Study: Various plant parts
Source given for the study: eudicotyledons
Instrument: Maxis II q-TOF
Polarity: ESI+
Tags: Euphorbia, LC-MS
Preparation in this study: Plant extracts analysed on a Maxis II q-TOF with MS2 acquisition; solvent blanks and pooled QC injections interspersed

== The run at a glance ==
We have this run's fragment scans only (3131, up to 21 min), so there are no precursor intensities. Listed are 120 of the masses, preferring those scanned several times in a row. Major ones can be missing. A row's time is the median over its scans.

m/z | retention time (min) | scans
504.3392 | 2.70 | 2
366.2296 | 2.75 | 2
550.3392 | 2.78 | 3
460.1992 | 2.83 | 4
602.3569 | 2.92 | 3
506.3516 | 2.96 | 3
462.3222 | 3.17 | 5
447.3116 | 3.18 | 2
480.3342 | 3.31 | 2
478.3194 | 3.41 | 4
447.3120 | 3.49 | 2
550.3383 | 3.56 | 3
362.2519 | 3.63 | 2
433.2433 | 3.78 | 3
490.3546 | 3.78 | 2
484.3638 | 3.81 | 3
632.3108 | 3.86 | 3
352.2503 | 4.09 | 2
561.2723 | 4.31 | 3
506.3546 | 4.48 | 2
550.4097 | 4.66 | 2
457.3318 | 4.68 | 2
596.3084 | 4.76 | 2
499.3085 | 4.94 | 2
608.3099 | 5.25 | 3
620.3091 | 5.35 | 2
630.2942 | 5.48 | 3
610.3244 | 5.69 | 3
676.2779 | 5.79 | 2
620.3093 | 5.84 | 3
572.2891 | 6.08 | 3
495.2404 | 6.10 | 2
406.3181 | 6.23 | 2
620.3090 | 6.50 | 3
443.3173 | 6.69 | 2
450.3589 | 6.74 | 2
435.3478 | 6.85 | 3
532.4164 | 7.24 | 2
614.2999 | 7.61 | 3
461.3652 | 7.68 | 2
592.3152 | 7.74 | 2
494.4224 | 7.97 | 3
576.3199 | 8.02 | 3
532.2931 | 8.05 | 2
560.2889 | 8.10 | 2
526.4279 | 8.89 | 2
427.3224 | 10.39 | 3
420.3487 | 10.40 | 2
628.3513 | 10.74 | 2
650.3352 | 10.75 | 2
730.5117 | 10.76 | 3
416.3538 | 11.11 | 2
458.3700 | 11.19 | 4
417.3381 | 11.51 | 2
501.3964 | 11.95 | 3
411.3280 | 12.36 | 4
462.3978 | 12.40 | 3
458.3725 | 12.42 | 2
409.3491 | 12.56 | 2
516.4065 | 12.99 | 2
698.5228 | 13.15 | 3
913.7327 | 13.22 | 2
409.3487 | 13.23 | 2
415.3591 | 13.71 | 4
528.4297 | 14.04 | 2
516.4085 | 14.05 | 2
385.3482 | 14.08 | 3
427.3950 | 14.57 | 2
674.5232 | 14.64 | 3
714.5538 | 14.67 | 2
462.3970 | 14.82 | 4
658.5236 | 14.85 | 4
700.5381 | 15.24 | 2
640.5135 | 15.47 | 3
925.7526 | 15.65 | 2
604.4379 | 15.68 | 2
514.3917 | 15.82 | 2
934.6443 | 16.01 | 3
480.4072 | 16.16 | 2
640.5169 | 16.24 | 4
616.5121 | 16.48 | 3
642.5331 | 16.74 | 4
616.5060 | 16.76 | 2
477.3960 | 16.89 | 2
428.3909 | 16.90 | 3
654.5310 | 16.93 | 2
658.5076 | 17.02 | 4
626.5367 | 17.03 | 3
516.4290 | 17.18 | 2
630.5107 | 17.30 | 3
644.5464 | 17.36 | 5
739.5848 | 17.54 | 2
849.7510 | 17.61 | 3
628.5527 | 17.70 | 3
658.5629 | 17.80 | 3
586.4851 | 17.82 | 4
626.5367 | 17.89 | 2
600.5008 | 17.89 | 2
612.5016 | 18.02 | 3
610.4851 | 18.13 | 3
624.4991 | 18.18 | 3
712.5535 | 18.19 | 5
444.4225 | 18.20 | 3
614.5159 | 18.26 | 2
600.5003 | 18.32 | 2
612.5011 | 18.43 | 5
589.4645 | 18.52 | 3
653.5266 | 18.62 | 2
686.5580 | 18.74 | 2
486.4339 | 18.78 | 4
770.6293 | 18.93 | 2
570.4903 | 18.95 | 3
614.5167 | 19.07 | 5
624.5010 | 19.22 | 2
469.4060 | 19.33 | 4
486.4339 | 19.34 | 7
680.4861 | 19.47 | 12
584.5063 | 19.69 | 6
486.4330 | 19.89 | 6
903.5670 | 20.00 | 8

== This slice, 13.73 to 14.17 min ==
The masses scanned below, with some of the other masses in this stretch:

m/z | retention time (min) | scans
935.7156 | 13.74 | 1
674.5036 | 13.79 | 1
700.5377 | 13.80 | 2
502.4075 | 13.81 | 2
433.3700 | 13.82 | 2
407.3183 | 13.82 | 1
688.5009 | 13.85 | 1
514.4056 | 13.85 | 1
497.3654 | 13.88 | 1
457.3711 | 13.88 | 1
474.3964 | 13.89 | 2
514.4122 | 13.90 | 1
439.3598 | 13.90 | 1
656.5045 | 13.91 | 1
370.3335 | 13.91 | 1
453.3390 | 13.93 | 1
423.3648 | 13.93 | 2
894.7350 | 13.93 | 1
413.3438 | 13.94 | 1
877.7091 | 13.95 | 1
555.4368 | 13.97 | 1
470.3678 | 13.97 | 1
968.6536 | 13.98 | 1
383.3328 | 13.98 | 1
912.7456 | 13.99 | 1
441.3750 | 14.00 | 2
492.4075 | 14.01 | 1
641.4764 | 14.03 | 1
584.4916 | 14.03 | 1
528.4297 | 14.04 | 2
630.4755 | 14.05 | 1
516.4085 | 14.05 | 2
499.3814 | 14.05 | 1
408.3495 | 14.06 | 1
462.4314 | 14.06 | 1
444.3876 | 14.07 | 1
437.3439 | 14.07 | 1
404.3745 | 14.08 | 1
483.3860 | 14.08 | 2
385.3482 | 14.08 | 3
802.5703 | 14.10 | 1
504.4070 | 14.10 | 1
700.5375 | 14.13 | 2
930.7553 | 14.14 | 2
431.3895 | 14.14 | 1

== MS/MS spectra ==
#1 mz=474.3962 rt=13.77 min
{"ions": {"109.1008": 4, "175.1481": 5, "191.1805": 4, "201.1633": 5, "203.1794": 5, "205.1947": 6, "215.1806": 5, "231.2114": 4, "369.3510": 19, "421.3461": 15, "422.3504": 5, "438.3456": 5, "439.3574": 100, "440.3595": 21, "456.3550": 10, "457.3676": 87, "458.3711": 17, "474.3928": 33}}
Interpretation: Ion formula probably C30H52NO3+. Another ion of the same compound would help confirm this. (p = 0.81).
Peak formulas, by exact mass: m/z 474.3928 C30H52NO3+ (precursor); m/z 457.3676 C30H49O3+; m/z 439.3574 C30H47O2+; m/z 421.3461 C30H45O+; m/z 369.3510 C27H45+; m/z 231.2114 C17H27+; m/z 215.1806 C16H23+; m/z 205.1947 C15H25+; m/z 201.1633 C15H21+; m/z 109.1008 C8H13+

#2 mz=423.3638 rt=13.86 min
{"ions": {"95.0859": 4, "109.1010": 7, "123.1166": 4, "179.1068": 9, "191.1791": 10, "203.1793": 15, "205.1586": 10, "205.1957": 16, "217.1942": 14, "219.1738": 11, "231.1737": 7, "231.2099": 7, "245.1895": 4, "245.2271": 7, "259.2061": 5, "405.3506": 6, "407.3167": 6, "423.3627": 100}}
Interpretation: Ion formula C30H47O+; adduct and structure open. (p = 1.00). Class: Prenol lipids.
Peak formulas, by exact mass: m/z 423.3627 C30H47O+ (precursor); m/z 405.3506 C30H45+; m/z 259.2061 C18H27O+; m/z 245.2271 C18H29+; m/z 245.1895 C17H25O+; m/z 231.2099 C17H27+; m/z 231.1737 C16H23O+; m/z 219.1738 C15H23O+; m/z 217.1942 C16H25+; m/z 205.1957 C15H25+; m/z 205.1586 C14H21O+; m/z 109.1010 C8H13+; m/z 95.0859 C7H11+

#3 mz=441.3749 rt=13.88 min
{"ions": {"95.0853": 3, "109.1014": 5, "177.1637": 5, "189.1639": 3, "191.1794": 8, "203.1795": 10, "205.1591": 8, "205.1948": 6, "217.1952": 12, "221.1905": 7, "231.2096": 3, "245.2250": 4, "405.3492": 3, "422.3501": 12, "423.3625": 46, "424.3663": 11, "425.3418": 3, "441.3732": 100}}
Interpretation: Ion formula C30H49O2+; adduct and structure open. (p = 1.00).
Peak formulas, by exact mass: m/z 441.3732 C30H49O2+ (precursor); m/z 425.3418 C29H45O2+; m/z 423.3625 C30H47O+; m/z 405.3492 C30H45+; m/z 245.2250 C18H29+; m/z 231.2096 C17H27+; m/z 221.1905 C15H25O+; m/z 217.1952 C16H25+; m/z 205.1948 C15H25+; m/z 205.1591 C14H21O+; m/z 177.1637 C13H21+; m/z 109.1014 C8H13+; m/z 95.0853 C7H11+

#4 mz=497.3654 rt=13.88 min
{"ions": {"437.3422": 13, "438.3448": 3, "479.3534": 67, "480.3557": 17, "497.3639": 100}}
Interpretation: Formula only (level 4): ion C32H49O4+; adduct uncertain.
Peak formulas, by exact mass: m/z 497.3639 C32H49O4+ (precursor); m/z 479.3534 C32H47O3+; m/z 437.3422 C30H45O2+

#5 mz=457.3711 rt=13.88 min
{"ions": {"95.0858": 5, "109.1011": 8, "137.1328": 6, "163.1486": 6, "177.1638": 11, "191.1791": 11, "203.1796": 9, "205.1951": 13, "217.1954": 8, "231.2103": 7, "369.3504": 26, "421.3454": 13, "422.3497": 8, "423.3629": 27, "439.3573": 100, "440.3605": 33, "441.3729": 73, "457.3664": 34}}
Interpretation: Ion formula C30H49O3+; adduct and structure open. (p = 1.00).
Peak formulas, by exact mass: m/z 457.3664 C30H49O3+ (precursor); m/z 439.3573 C30H47O2+; m/z 421.3454 C30H45O+; m/z 369.3504 C27H45+; m/z 231.2103 C17H27+; m/z 217.1954 C16H25+; m/z 205.1951 C15H25+; m/z 177.1638 C13H21+; m/z 137.1328 C10H17+; m/z 109.1011 C8H13+; m/z 95.0858 C7H11+

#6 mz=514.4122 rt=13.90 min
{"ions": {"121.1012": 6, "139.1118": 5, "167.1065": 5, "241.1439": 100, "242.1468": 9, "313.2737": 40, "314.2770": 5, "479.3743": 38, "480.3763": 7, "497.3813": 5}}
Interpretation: Ion formula probably C29H56NO6+.
Peak formulas, by exact mass: m/z 497.3813 C29H53O6+; m/z 479.3743 C29H51O5+; m/z 313.2737 C19H37O3+; m/z 241.1439 C13H21O4+; m/z 167.1065 C10H15O2+; m/z 139.1118 C9H15O+

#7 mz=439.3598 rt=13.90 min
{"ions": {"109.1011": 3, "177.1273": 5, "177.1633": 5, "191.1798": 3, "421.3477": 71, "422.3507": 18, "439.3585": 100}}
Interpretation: Ion formula C30H47O2+; adduct and structure open. (p = 1.00).
Peak formulas, by exact mass: m/z 439.3585 C30H47O2+ (precursor); m/z 421.3477 C30H45O+; m/z 177.1633 C13H21+; m/z 177.1273 C12H17O+; m/z 109.1011 C8H13+

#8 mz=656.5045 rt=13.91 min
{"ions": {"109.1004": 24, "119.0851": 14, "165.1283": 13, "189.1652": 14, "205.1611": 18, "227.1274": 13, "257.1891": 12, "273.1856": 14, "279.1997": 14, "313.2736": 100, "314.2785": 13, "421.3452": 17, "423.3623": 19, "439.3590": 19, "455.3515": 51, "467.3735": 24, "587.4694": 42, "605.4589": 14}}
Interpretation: Low-mass fragments fit 165.1283 C11H17O+, 119.0851 C9H11+, 109.1004 C8H13+.

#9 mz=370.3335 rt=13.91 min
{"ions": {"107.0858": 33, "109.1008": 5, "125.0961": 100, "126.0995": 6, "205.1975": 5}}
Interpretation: Ion formula C22H44NO3+; adduct and structure open. (p = 0.97).
Peak formulas, by exact mass: m/z 125.0961 C8H13O+; m/z 109.1008 C8H13+; m/z 107.0858 C8H11+

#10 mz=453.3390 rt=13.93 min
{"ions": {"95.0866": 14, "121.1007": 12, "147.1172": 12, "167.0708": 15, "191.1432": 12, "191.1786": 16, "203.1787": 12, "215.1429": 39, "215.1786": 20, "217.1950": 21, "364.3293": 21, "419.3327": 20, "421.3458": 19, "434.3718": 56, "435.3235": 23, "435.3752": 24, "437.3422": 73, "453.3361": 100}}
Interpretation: Ion formula probably C30H45O3+. (p = 0.82).
Peak formulas, by exact mass: m/z 453.3361 C30H45O3+ (precursor); m/z 435.3235 C30H43O2+; m/z 217.1950 C16H25+; m/z 215.1786 C16H23+; m/z 215.1429 C15H19O+; m/z 191.1432 C13H19O+; m/z 167.0708 C9H11O3+; m/z 147.1172 C11H15+

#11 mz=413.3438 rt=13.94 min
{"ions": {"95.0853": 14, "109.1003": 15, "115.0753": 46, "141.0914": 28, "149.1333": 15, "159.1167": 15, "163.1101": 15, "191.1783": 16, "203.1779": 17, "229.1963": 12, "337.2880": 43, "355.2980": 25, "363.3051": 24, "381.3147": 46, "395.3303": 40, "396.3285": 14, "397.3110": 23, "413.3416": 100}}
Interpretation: Ion formula C28H45O2+; adduct and structure open. (p = 1.00).
Peak formulas, by exact mass: m/z 413.3416 C28H45O2+ (precursor); m/z 397.3110 C27H41O2+; m/z 395.3303 C28H43O+; m/z 381.3147 C27H41O+; m/z 363.3051 C27H39+; m/z 355.2980 C25H39O+; m/z 337.2880 C25H37+; m/z 229.1963 C17H25+; m/z 159.1167 C12H15+; m/z 141.0914 C8H13O2+; m/z 115.0753 C6H11O2+; m/z 109.1003 C8H13+; m/z 95.0853 C7H11+

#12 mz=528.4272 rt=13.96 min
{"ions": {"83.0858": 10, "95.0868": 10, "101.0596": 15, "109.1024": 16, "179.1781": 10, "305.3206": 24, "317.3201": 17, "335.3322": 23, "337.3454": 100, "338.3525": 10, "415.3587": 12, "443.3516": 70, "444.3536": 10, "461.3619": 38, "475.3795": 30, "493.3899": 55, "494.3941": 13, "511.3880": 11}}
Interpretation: Ion C30H58NO6+, likely [M+NH4]+ of C30H54O6; structure open. (p = 0.94).
Peak formulas, by exact mass: m/z 493.3899 C30H53O5+; m/z 475.3795 C30H51O4+; m/z 461.3619 C29H49O4+; m/z 443.3516 C29H47O3+; m/z 415.3587 C28H47O2+; m/z 337.3454 C23H45O+; m/z 335.3322 C23H43O+; m/z 317.3201 C23H41+; m/z 305.3206 C22H41+; m/z 101.0596 C5H9O2+; m/z 83.0858 C6H11+

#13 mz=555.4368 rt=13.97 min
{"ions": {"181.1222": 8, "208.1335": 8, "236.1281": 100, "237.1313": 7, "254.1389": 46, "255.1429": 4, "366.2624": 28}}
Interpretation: Ion formula probably C31H59N2O6+. Another ion of the same compound would help confirm this. (p = 0.67).
Peak formulas, by exact mass: m/z 366.2624 C21H36NO4+; m/z 254.1389 C13H20NO4+; m/z 236.1281 C13H18NO3+; m/z 208.1335 C12H18NO2+; m/z 181.1222 C11H17O2+

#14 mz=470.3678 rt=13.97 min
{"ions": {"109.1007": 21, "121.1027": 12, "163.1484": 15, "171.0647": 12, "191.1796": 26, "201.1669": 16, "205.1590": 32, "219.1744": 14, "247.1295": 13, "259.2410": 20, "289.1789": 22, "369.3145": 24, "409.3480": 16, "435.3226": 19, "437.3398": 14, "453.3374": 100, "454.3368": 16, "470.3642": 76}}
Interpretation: Formula only (level 4): ion C27H52NO3S+; adduct uncertain.
Peak formulas, by exact mass: m/z 470.3642 C27H52NO3S+ (precursor); m/z 454.3368 C26H48NO3S+; m/z 453.3374 C27H49O3S+; m/z 409.3480 C26H49OS+; m/z 369.3145 C26H41O+; m/z 259.2410 C19H31+; m/z 219.1744 C15H23O+; m/z 205.1590 C14H21O+; m/z 201.1669 C12H25S+; m/z 109.1007 C8H13+

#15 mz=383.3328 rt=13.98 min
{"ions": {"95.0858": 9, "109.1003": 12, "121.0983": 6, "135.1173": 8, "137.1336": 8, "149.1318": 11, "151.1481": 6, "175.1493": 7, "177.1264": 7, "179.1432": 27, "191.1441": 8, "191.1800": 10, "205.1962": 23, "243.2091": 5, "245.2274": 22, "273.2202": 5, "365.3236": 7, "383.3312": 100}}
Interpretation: Ion formula C27H43O+; adduct and structure open. (p = 0.95).
Peak formulas, by exact mass: m/z 383.3312 C27H43O+ (precursor); m/z 273.2202 C19H29O+; m/z 245.2274 C18H29+; m/z 205.1962 C15H25+; m/z 191.1441 C13H19O+; m/z 179.1432 C12H19O+; m/z 177.1264 C12H17O+; m/z 151.1481 C11H19+; m/z 109.1003 C8H13+; m/z 95.0858 C7H11+

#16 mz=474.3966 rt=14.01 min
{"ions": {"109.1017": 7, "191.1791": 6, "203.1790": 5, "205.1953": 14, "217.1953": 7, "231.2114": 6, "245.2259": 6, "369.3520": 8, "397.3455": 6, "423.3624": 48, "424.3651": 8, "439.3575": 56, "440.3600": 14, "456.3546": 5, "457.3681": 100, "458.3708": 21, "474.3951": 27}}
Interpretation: Ion formula C30H52NO3+; adduct and structure open. (p = 1.00).
Peak formulas, by exact mass: m/z 474.3951 C30H52NO3+ (precursor); m/z 457.3681 C30H49O3+; m/z 439.3575 C30H47O2+; m/z 397.3455 C28H45O+; m/z 369.3520 C27H45+; m/z 245.2259 C18H29+; m/z 231.2114 C17H27+; m/z 217.1953 C16H25+; m/z 205.1953 C15H25+; m/z 109.1017 C8H13+

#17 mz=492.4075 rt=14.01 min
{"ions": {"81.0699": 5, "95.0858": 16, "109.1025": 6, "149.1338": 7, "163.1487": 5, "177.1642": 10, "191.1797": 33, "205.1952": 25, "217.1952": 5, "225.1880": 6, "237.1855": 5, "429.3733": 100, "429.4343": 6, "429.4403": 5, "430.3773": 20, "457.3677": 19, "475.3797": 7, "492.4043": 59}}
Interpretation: Ion C30H54NO4+, likely [M+NH4]+ of C30H50O4; structure open. (p = 0.95).
Peak formulas, by exact mass: m/z 492.4043 C30H54NO4+ (precursor); m/z 475.3797 C30H51O4+; m/z 457.3677 C30H49O3+; m/z 429.3733 C29H49O2+; m/z 237.1855 C15H25O2+; m/z 217.1952 C16H25+; m/z 205.1952 C15H25+; m/z 177.1642 C13H21+; m/z 95.0858 C7H11+; m/z 81.0699 C6H9+

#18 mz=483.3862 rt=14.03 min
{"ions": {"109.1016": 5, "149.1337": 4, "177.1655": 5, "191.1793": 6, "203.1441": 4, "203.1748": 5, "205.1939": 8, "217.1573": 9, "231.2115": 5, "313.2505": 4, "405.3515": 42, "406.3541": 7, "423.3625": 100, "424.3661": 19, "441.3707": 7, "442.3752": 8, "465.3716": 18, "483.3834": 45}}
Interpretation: Ion C32H51O3+, likely [M+H]+ of C32H50O3; structure open. (p = 0.88).
Peak formulas, by exact mass: m/z 483.3834 C32H51O3+ (precursor); m/z 465.3716 C32H49O2+; m/z 441.3707 C30H49O2+; m/z 423.3625 C30H47O+; m/z 405.3515 C30H45+; m/z 231.2115 C17H27+; m/z 205.1939 C15H25+; m/z 203.1441 C14H19O+; m/z 109.1016 C8H13+

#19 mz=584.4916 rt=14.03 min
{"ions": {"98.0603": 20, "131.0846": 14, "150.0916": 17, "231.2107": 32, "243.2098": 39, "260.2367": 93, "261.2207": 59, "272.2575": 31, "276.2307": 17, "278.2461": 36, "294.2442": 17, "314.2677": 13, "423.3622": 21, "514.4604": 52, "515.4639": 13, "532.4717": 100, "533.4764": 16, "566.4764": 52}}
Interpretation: Ion C34H66NO6+, likely [M+H]+ of C34H65NO6; structure open. (p = 0.90).
Peak formulas, by exact mass: m/z 566.4764 C34H64NO5+; m/z 314.2677 C18H36NO3+; m/z 294.2442 C18H32NO2+; m/z 278.2461 C18H32NO+; m/z 276.2307 C18H30NO+; m/z 272.2575 C16H34NO2+; m/z 261.2207 C18H29O+; m/z 260.2367 C18H30N+; m/z 243.2098 C18H27+; m/z 231.2107 C17H27+; m/z 150.0916 C9H12NO+; m/z 131.0846 C10H11+; m/z 98.0603 C5H8NO+

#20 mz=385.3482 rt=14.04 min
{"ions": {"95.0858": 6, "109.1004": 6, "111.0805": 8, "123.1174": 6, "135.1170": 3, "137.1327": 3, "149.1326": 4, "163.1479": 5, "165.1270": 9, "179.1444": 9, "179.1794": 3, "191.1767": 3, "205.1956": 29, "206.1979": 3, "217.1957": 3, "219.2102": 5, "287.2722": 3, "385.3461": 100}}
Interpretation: Ion C27H45O+, likely [M+H]+ of C27H44O; structure open. (p = 0.71).
Peak formulas, by exact mass: m/z 385.3461 C27H45O+ (precursor); m/z 287.2722 C21H35+; m/z 219.2102 C16H27+; m/z 217.1957 C16H25+; m/z 205.1956 C15H25+; m/z 179.1794 C13H23+; m/z 165.1270 C11H17O+; m/z 137.1327 C10H17+; m/z 111.0805 C7H11O+; m/z 109.1004 C8H13+; m/z 95.0858 C7H11+

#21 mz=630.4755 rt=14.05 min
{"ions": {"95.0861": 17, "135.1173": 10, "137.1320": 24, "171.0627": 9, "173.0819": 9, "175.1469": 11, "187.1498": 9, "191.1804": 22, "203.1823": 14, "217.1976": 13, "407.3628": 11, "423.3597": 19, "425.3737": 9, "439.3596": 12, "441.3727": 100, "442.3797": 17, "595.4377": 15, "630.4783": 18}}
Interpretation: Ion formula probably C38H64NO6+. (p = 0.81).
Peak formulas, by exact mass: m/z 630.4783 C38H64NO6+ (precursor); m/z 595.4377 C38H59O5+; m/z 442.3797 C30H50O2+•; m/z 441.3727 C30H49O2+; m/z 439.3596 C30H47O2+; m/z 423.3597 C30H47O+; m/z 173.0819 C8H13O4+; m/z 137.1320 C10H17+; m/z 95.0861 C7H11+

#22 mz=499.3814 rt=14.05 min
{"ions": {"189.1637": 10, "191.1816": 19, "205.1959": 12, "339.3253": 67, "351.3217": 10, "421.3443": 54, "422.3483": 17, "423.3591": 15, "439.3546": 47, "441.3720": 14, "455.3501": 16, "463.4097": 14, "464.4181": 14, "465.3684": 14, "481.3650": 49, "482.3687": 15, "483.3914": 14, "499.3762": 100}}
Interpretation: Ion formula probably C32H51O4+. This scan alone may not settle the call. (p = 0.78).
Peak formulas, by exact mass: m/z 499.3762 C32H51O4+ (precursor); m/z 481.3650 C32H49O3+; m/z 455.3501 C30H47O3+; m/z 441.3720 C30H49O2+; m/z 439.3546 C30H47O2+; m/z 421.3443 C30H45O+; m/z 339.3253 C22H43O2+; m/z 205.1959 C15H25+

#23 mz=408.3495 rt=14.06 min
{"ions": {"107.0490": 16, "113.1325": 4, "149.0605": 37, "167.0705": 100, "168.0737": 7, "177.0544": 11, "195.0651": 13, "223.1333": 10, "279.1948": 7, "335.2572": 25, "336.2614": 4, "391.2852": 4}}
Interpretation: Ion formula C25H46NO3+; adduct and structure open. (p = 0.99).
Peak formulas, by exact mass: m/z 335.2572 C21H35O3+; m/z 279.1948 C17H27O3+; m/z 223.1333 C13H19O3+; m/z 167.0705 C9H11O3+; m/z 149.0605 C9H9O2+; m/z 113.1325 C8H17+; m/z 107.0490 C7H7O+

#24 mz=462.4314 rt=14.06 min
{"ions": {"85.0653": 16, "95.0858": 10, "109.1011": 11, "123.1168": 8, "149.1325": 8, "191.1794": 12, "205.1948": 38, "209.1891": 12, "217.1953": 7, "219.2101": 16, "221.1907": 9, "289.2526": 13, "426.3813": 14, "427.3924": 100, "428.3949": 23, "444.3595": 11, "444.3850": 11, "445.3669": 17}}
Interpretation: Ion C30H56NO2+, likely [M+NH4]+ of C30H52O2; structure open. This scan alone may not settle the call. (p = 0.77).
Peak formulas, by exact mass: m/z 427.3924 C30H51O+; m/z 289.2526 C20H33O+; m/z 221.1907 C15H25O+; m/z 219.2101 C16H27+; m/z 217.1953 C16H25+; m/z 209.1891 C14H25O+; m/z 205.1948 C15H25+; m/z 109.1011 C8H13+; m/z 95.0858 C7H11+; m/z 85.0653 C5H9O+

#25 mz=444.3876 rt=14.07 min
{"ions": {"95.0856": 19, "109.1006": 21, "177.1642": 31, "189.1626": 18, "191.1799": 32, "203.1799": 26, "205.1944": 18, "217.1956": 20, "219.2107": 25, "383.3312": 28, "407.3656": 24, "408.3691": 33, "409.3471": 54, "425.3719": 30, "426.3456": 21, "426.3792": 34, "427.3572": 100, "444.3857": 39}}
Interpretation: Ion C29H50NO2+, likely [M+NH4]+ of C29H46O2; structure open. (p = 0.91).
Peak formulas, by exact mass: m/z 444.3857 C29H50NO2+ (precursor); m/z 427.3572 C29H47O2+; m/z 409.3471 C29H45O+; m/z 383.3312 C27H43O+; m/z 219.2107 C16H27+; m/z 217.1956 C16H25+; m/z 205.1944 C15H25+; m/z 177.1642 C13H21+; m/z 109.1006 C8H13+; m/z 95.0856 C7H11+

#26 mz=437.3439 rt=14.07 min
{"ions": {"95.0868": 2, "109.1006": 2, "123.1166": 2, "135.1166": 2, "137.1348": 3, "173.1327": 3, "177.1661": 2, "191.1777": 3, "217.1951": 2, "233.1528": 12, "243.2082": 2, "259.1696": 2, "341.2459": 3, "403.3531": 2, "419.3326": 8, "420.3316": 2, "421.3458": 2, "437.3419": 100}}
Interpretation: Ion formula probably C30H45O2+. (p = 0.87).
Peak formulas, by exact mass: m/z 437.3419 C30H45O2+ (precursor); m/z 419.3326 C30H43O+; m/z 341.2459 C23H33O2+; m/z 259.1696 C17H23O2+; m/z 233.1528 C15H21O2+; m/z 217.1951 C16H25+; m/z 173.1327 C13H17+; m/z 109.1006 C8H13+

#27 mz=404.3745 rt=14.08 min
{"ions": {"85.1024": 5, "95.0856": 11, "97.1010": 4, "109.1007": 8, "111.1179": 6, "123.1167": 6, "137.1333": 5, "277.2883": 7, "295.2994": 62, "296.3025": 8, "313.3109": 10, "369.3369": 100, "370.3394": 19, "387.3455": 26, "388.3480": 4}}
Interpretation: A weak lead: MG 20:0, C23H46O4, [M+NH4]+. (p = 0.50).
Peak formulas, by exact mass: m/z 387.3455 C23H47O4+; m/z 369.3369 C23H45O3+; m/z 313.3109 C20H41O2+; m/z 295.2994 C20H39O+; m/z 277.2883 C20H37+; m/z 137.1333 C10H17+; m/z 109.1007 C8H13+; m/z 97.1010 C7H13+; m/z 95.0856 C7H11+

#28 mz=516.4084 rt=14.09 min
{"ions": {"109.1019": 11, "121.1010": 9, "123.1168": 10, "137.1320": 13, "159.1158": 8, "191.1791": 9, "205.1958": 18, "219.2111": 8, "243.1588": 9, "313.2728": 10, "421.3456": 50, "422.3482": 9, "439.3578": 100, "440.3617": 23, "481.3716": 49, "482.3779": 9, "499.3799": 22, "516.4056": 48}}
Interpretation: Ion C32H54NO4+, likely [M+NH4]+ of C32H50O4; structure open. (p = 0.93).
Peak formulas, by exact mass: m/z 516.4056 C32H54NO4+ (precursor); m/z 499.3799 C32H51O4+; m/z 439.3578 C30H47O2+; m/z 421.3456 C30H45O+; m/z 313.2728 C19H37O3+; m/z 243.1588 C13H23O4+; m/z 219.2111 C16H27+; m/z 205.1958 C15H25+; m/z 137.1320 C10H17+; m/z 109.1019 C8H13+

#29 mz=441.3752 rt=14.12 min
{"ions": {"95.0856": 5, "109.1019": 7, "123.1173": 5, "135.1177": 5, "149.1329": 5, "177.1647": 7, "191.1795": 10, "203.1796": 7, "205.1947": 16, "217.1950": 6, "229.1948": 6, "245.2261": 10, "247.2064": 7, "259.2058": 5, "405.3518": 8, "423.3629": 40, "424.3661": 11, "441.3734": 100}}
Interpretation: Ion formula C30H49O2+; adduct and structure open. (p = 1.00).
Peak formulas, by exact mass: m/z 441.3734 C30H49O2+ (precursor); m/z 423.3629 C30H47O+; m/z 405.3518 C30H45+; m/z 259.2058 C18H27O+; m/z 247.2064 C17H27O+; m/z 245.2261 C18H29+; m/z 229.1948 C17H25+; m/z 217.1950 C16H25+; m/z 205.1947 C15H25+; m/z 177.1647 C13H21+; m/z 109.1019 C8H13+; m/z 95.0856 C7H11+

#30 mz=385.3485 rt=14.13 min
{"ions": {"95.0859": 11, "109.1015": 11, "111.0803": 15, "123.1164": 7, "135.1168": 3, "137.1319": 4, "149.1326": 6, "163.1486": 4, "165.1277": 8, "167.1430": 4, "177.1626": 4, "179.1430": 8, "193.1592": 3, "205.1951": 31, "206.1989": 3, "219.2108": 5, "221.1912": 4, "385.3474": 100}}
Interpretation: Ion C27H45O+, likely [M+H]+ of C27H44O; structure open. (p = 0.71).
Peak formulas, by exact mass: m/z 385.3474 C27H45O+ (precursor); m/z 221.1912 C15H25O+; m/z 219.2108 C16H27+; m/z 205.1951 C15H25+; m/z 193.1592 C13H21O+; m/z 179.1430 C12H19O+; m/z 167.1430 C11H19O+; m/z 165.1277 C11H17O+; m/z 137.1319 C10H17+; m/z 111.0803 C7H11O+; m/z 109.1015 C8H13+; m/z 95.0859 C7H11+

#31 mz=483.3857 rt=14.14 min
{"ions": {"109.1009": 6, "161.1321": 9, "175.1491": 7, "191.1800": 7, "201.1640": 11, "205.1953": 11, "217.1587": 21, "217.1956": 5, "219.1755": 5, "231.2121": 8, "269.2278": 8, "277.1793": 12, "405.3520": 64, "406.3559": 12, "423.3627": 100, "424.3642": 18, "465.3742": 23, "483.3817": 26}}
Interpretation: Ion formula C32H51O3+; adduct and structure open. (p = 1.00).
Peak formulas, by exact mass: m/z 483.3817 C32H51O3+ (precursor); m/z 465.3742 C32H49O2+; m/z 423.3627 C30H47O+; m/z 405.3520 C30H45+; m/z 277.1793 C17H25O3+; m/z 269.2278 C20H29+; m/z 231.2121 C17H27+; m/z 219.1755 C15H23O+; m/z 217.1956 C16H25+; m/z 217.1587 C15H21O+; m/z 205.1953 C15H25+; m/z 201.1640 C15H21+; m/z 109.1009 C8H13+

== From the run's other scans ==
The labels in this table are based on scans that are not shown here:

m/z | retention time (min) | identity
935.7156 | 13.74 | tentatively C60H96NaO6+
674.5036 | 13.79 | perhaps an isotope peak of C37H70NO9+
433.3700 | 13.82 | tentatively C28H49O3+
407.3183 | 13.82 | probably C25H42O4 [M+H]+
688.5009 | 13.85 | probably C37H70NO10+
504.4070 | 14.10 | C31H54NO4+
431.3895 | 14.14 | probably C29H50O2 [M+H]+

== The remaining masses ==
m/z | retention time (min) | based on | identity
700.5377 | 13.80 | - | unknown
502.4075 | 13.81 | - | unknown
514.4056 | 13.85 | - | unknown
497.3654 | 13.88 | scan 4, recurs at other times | C32H49O4+ (perhaps background, or a peak's tail)
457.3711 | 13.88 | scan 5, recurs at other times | C30H49O3+ (perhaps background, or a peak's tail)
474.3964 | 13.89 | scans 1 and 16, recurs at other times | tentatively C30H52NO3+ (perhaps background, or a peak's tail)
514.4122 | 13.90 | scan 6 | tentatively C29H56NO6+
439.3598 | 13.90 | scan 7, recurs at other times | C30H47O2+ (perhaps background, or a peak's tail)
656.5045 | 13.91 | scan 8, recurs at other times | unknown (perhaps background, or a peak's tail)
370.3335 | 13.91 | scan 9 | C22H44NO3+
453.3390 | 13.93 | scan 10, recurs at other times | tentatively C30H45O3+ (perhaps background, or a peak's tail)
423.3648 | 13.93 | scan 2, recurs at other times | C30H47O+ (perhaps background, or a peak's tail)
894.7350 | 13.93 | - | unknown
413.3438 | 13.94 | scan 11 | C28H45O2+
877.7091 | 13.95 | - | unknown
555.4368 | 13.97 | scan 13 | tentatively C31H59N2O6+
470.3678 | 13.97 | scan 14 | C27H52NO3S+
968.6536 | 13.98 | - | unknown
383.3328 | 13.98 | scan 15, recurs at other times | C27H43O+ (perhaps background, or a peak's tail)
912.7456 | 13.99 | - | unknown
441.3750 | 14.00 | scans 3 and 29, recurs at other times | C30H49O2+ (perhaps background, or a peak's tail)
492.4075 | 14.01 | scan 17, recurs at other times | probably C30H50O4 [M+NH4]+ (perhaps background, or a peak's tail)
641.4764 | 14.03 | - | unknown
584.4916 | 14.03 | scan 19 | probably C34H65NO6 [M+H]+
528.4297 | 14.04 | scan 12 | probably C30H54O6 [M+NH4]+
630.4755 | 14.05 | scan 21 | tentatively C38H64NO6+
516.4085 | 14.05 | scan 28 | probably C32H50O4 [M+NH4]+
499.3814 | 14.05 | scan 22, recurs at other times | tentatively C32H51O4+ (perhaps background, or a peak's tail)
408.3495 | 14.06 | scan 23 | C25H46NO3+
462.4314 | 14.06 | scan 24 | probably C30H52O2 [M+NH4]+
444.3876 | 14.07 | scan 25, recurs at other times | probably C29H46O2 [M+NH4]+ (perhaps background, or a peak's tail)
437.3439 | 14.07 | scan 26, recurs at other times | tentatively C30H45O2+ (perhaps background, or a peak's tail)
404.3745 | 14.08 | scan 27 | tentatively MG 20:0, C23H46O4 [M+NH4]+
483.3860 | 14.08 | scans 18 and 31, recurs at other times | probably C32H50O3 [M+H]+ (perhaps background, or a peak's tail)
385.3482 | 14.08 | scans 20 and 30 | probably C27H44O [M+H]+
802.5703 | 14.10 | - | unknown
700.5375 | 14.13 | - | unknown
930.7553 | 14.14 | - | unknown